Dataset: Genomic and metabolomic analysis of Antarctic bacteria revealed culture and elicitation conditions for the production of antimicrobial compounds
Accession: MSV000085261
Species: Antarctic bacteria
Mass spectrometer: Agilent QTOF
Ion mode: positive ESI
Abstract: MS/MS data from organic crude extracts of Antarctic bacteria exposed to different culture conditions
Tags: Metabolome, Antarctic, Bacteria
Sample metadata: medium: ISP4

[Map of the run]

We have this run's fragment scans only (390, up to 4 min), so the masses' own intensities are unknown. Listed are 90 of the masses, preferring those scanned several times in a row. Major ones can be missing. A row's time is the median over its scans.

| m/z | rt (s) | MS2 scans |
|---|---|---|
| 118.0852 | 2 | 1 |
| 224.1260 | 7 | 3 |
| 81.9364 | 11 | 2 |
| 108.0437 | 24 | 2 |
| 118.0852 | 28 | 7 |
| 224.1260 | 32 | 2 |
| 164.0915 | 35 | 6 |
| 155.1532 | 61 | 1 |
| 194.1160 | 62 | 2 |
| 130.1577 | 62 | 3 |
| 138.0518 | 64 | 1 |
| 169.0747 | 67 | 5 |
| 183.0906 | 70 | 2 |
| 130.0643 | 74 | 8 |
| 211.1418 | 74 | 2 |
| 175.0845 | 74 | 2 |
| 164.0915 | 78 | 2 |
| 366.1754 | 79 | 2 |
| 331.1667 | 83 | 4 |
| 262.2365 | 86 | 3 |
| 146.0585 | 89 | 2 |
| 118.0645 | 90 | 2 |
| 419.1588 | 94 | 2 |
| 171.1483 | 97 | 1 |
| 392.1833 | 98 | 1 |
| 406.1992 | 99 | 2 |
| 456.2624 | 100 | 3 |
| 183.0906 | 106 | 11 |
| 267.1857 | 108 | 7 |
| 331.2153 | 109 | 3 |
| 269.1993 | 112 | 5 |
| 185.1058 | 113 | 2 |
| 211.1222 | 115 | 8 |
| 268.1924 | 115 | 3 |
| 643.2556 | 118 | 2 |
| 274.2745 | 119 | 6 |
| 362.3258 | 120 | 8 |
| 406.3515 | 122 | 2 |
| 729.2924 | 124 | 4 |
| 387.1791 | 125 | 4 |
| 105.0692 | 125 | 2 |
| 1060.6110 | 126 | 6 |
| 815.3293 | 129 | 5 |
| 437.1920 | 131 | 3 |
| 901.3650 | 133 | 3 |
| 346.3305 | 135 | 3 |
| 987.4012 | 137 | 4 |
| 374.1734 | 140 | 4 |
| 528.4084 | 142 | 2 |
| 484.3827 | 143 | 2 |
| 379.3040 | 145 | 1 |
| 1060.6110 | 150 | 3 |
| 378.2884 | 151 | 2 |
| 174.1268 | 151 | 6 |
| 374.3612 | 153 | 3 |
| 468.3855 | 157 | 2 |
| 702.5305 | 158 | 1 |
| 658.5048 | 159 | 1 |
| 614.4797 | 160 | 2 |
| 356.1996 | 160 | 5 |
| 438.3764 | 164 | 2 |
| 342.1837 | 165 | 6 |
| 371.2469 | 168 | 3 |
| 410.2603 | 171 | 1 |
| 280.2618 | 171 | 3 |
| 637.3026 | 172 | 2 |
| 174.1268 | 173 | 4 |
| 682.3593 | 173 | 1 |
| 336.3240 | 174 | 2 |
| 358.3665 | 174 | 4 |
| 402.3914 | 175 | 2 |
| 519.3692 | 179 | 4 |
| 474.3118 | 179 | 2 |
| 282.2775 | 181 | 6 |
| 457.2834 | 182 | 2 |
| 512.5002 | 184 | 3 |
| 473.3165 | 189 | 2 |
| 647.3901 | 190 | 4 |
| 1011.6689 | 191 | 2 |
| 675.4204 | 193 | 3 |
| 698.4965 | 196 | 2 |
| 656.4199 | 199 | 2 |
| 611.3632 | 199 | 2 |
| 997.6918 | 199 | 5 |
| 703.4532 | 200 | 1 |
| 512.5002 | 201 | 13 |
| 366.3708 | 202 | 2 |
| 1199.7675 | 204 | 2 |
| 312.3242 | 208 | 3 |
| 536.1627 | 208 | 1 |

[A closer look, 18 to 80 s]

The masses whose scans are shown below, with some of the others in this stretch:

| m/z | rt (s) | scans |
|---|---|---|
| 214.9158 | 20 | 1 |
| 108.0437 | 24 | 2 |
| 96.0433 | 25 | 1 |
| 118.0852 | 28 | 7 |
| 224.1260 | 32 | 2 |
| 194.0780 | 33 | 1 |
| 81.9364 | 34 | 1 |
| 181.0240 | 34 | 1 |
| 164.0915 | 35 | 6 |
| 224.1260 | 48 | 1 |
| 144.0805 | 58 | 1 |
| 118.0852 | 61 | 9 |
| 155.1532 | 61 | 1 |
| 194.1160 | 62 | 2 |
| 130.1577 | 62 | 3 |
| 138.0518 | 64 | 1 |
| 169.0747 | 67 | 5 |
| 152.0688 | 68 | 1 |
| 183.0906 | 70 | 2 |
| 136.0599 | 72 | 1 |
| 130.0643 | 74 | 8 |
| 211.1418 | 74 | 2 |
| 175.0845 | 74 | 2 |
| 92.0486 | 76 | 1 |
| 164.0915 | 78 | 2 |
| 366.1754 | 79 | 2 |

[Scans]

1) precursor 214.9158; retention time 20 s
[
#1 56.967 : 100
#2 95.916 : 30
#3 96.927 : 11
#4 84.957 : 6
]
Likely inorganic or metal-containing ion. (p = 0.80)

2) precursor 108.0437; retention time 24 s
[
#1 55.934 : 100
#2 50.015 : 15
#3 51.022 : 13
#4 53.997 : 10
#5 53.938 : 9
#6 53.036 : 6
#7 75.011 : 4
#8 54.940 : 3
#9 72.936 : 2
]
Likely formula C6H5NO ([M+H]+, ion C6H6NO+). Much of the strong signal is not assigned to this ion.

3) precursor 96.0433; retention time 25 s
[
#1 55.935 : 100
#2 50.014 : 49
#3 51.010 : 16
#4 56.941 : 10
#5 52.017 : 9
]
Best ion formula, uncertain: C5H6NO+. Much of the strong signal is not assigned to this ion.

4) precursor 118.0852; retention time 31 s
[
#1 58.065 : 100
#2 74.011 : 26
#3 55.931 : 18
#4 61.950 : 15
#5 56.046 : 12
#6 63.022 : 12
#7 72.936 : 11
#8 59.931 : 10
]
Best ion formula, uncertain: C5H12NO2+.

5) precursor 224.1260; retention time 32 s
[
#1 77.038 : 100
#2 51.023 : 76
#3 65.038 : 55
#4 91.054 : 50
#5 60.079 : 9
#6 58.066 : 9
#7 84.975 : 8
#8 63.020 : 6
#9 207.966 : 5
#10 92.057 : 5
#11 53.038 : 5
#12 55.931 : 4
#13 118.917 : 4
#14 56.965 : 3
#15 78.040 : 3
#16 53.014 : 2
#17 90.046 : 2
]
The ion is C12H18NO3+. A better scan would help confirm this. (p = 0.93).
Annotated peaks: 51.023 C4H3+ (C8H15NO3 lost); 53.038 C4H5+ (C8H13NO3 lost); 58.066 C3H8N+ (C9H10O3 lost); 65.038 C5H5+ (C7H13NO3 lost); 77.038 C6H5+ (C6H13NO3 lost); 91.054 C7H7+ (C5H11NO3 lost)

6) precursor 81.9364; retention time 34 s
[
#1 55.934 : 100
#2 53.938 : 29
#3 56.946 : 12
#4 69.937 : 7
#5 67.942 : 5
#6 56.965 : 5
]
Likely inorganic or metal-containing ion. (p = 0.80)

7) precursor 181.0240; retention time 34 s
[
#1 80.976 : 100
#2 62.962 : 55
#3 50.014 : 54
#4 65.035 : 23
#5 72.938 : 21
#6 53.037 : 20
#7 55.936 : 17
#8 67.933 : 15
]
Best ion formula, uncertain: C5H10O5P+. A better scan would help confirm this. Much of the strong signal is not assigned to this ion.

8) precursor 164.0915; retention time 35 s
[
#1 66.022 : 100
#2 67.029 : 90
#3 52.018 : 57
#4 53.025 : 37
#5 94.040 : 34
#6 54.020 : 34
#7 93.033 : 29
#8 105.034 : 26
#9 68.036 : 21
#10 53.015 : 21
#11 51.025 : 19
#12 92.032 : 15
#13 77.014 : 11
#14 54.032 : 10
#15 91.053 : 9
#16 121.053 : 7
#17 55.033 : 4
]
[M+H]+ of C7H9N5, probably 6-dimethylaminopurine, CN(C)c1ncnc2nc[nH]c12. (p = 0.83).
Candidates for C7H9N5 [M+H]+, with the chance of each: 6-dimethylaminopurine, CN(C)c1ncnc2nc[nH]c12: 83%; other: 17%
Annotated peaks: 52.018 C3H2N+ (C4H8N4 lost); 53.015 C2HN2+ (C5H9N3 lost); 67.029 C3H3N2+ (C4H7N3 lost); 77.014 C4HN2+ (C3H9N3 lost); 94.040 C4H4N3+ (C3H6N2 lost)

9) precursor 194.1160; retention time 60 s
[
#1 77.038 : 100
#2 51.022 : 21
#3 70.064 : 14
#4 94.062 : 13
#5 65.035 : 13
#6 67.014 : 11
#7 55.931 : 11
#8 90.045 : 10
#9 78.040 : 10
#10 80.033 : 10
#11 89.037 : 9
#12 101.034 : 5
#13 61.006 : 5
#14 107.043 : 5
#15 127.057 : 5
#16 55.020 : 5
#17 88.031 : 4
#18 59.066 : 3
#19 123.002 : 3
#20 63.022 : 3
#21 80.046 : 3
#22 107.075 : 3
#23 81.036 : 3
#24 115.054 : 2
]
Likely formula C11H15NO2 ([M+H]+, ion C11H16NO2+). (p = 0.90).
Annotated peaks: 51.022 C4H3+ (C7H13NO2 lost); 70.064 C4H8N+ (C7H8O2 lost); 77.038 C6H5+ (C5H11NO2 lost)

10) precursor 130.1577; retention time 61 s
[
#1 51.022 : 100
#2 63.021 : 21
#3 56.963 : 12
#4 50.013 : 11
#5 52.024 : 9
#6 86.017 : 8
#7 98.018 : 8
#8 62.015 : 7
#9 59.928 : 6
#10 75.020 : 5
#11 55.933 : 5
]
The ion is C8H20N+. A better scan would help confirm this.

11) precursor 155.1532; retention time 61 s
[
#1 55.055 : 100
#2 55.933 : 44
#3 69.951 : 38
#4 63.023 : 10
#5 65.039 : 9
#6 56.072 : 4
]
Likely formula C9H18N2 ([M+H]+, ion C9H19N2+). (p = 0.77).
Annotated peaks: 55.055 C4H7+ (C5H12N2 lost); 63.023 C5H3+; 65.039 C5H5+

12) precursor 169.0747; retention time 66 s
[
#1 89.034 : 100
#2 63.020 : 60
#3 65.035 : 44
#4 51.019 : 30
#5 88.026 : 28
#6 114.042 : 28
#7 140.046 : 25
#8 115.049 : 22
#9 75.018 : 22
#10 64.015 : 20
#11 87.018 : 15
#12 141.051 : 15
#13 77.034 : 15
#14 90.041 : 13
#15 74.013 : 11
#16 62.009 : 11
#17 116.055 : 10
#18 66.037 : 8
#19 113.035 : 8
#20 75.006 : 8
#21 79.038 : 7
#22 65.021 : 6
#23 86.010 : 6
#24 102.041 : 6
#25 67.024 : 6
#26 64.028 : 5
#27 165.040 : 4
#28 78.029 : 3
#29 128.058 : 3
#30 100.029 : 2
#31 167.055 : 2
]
The ion is C11H9N2+. A better scan would help confirm this. Much of the strong signal is not assigned to this ion.

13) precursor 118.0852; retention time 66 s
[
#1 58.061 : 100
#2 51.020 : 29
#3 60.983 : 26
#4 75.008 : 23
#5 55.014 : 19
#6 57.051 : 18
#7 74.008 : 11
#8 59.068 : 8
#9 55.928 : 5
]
The ion is C5H12NO2+. A better scan would help confirm this. Much of the strong signal is not assigned to this ion.

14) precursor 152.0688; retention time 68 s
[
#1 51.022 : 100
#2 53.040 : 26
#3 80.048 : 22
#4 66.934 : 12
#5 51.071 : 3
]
Best ion formula, uncertain: C8H10NO2+. (p = 0.63).
Annotated peaks: 51.022 C4H3+ (C4H7NO2 lost); 53.040 C4H5+ (C4H5NO2 lost); 80.048 C5H6N+ (C3H4O2 lost)

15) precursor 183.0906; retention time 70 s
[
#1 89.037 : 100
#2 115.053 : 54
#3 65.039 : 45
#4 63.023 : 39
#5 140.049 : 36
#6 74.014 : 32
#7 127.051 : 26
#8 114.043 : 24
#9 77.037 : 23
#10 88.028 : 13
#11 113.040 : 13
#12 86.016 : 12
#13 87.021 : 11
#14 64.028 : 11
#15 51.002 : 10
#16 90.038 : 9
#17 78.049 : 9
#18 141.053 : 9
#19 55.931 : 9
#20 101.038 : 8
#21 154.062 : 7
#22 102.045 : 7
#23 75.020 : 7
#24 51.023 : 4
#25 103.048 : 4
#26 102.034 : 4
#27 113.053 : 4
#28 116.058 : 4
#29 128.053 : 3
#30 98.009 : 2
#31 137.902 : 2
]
Tentatively Harman, Cc1nccc2c1[nH]c1ccccc12 (C12H10N2, [M+H]+). (p = 0.53).
Candidates for C12H10N2 [M+H]+, with the chance of each: Harman, Cc1nccc2c1[nH]c1ccccc12: 53%; Marinoquinoline A, Cc1nc2ccccc2c2cc[nH]c12: 3%; other: 44%
Annotated peaks: 51.023 C4H3+ (C8H8N2 lost); 63.023 C5H3+ (C7H8N2 lost); 65.039 C5H5+ (C7H6N2 lost); 77.037 C6H5+ (C6H6N2 lost); 89.037 C7H5+ (C5H6N2 lost); 101.038 C8H5+ (C4H6N2 lost); 102.034 C7H4N+ (C5H7N lost); 113.040 C9H5+ (C3H6N2 lost); 115.053 C9H7+ (C3H4N2 lost); 140.049 C10H6N+ (C2H5N lost)

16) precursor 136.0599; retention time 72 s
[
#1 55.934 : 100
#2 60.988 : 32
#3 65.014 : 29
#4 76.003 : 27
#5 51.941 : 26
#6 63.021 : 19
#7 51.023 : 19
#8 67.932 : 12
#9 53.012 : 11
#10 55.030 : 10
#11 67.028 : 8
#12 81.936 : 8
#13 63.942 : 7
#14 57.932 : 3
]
Best ion formula, uncertain: C5H6N5+. Much of the strong signal is not assigned to this ion.

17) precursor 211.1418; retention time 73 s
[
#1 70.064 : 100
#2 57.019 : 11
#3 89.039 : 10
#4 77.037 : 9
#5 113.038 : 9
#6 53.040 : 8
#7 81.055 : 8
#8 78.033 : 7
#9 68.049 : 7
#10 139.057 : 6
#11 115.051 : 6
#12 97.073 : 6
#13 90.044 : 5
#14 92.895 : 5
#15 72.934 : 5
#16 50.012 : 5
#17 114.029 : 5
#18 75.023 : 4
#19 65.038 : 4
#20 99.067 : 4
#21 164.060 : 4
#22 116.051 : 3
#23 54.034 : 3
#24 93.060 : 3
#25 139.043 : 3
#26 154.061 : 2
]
Likely formula C11H18N2O2 ([M+H]+, ion C11H19N2O2+). A better scan would help confirm this. (p = 0.81).
Annotated peaks: 53.040 C4H5+ (C7H14N2O2 lost); 65.038 C5H5+ (C6H14N2O2 lost); 68.049 C4H6N+ (C7H13NO2 lost); 70.064 C4H8N+ (C7H11NO2 lost); 77.037 C6H5+ (C5H14N2O2 lost); 78.033 C5H4N+ (C6H15NO2 lost); 89.039 C7H5+; 113.038 C9H5+; 115.051 C4H7N2O2+ (C7H12 lost)

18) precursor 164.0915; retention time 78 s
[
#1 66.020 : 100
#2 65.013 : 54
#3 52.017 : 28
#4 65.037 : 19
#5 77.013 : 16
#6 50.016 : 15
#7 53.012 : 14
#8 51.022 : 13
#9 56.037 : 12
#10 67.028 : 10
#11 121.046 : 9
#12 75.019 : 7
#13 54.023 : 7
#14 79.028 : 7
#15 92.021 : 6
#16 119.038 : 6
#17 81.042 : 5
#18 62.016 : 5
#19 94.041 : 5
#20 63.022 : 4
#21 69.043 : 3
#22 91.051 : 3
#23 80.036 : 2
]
[M+H]+ of C7H9N5, probably 6-dimethylaminopurine, CN(C)c1ncnc2nc[nH]c12. (p = 0.83).
Candidates for C7H9N5 [M+H]+, with the chance of each: 6-dimethylaminopurine, CN(C)c1ncnc2nc[nH]c12: 83%; other: 17%
Annotated peaks: 51.022 C4H3+ (C3H7N5 lost); 52.017 C3H2N+ (C4H8N4 lost); 53.012 C2HN2+ (C5H9N3 lost); 65.013 C3HN2+ (C4H9N3 lost); 67.028 C3H3N2+ (C4H7N3 lost); 77.013 C4HN2+ (C3H9N3 lost); 79.028 C4H3N2+ (C3H7N3 lost)

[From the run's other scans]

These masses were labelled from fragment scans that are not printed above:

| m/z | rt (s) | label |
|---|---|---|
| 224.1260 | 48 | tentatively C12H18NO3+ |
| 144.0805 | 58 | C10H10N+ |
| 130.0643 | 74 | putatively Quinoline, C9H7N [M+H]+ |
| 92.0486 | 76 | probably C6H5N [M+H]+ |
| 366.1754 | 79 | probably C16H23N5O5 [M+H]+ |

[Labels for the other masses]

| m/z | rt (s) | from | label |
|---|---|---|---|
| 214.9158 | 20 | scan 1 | probably an inorganic or metal-containing ion |
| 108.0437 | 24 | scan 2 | probably C6H5NO [M+H]+ (the spectrum may be mixed) |
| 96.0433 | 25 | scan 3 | tentatively C5H6NO+ (the spectrum may be mixed) |
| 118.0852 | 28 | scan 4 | tentatively C5H12NO2+ |
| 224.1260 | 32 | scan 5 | probably C12H18NO3+ |
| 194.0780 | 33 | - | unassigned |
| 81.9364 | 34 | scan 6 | probably an inorganic or metal-containing ion |
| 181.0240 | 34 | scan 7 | tentatively C5H10O5P+ (the spectrum may be mixed) |
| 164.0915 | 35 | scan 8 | likely 6-dimethylaminopurine, C7H9N5 [M+H]+ |
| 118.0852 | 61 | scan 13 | probably C5H12NO2+ (the spectrum may be mixed) |
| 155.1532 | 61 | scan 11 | probably C9H18N2 [M+H]+ |
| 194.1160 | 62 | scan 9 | probably C11H15NO2 [M+H]+ |
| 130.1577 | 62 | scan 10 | probably C8H20N+ |
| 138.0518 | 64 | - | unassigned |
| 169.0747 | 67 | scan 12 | probably C11H9N2+ (the spectrum may be mixed) |
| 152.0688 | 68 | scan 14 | tentatively C8H10NO2+ |
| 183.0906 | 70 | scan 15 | tentatively Harman, C12H10N2 [M+H]+ |
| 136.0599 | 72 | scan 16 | tentatively C5H6N5+ (the spectrum may be mixed) |
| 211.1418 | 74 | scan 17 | probably C11H18N2O2 [M+H]+ |
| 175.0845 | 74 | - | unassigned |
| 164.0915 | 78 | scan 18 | likely 6-dimethylaminopurine, C7H9N5 [M+H]+ |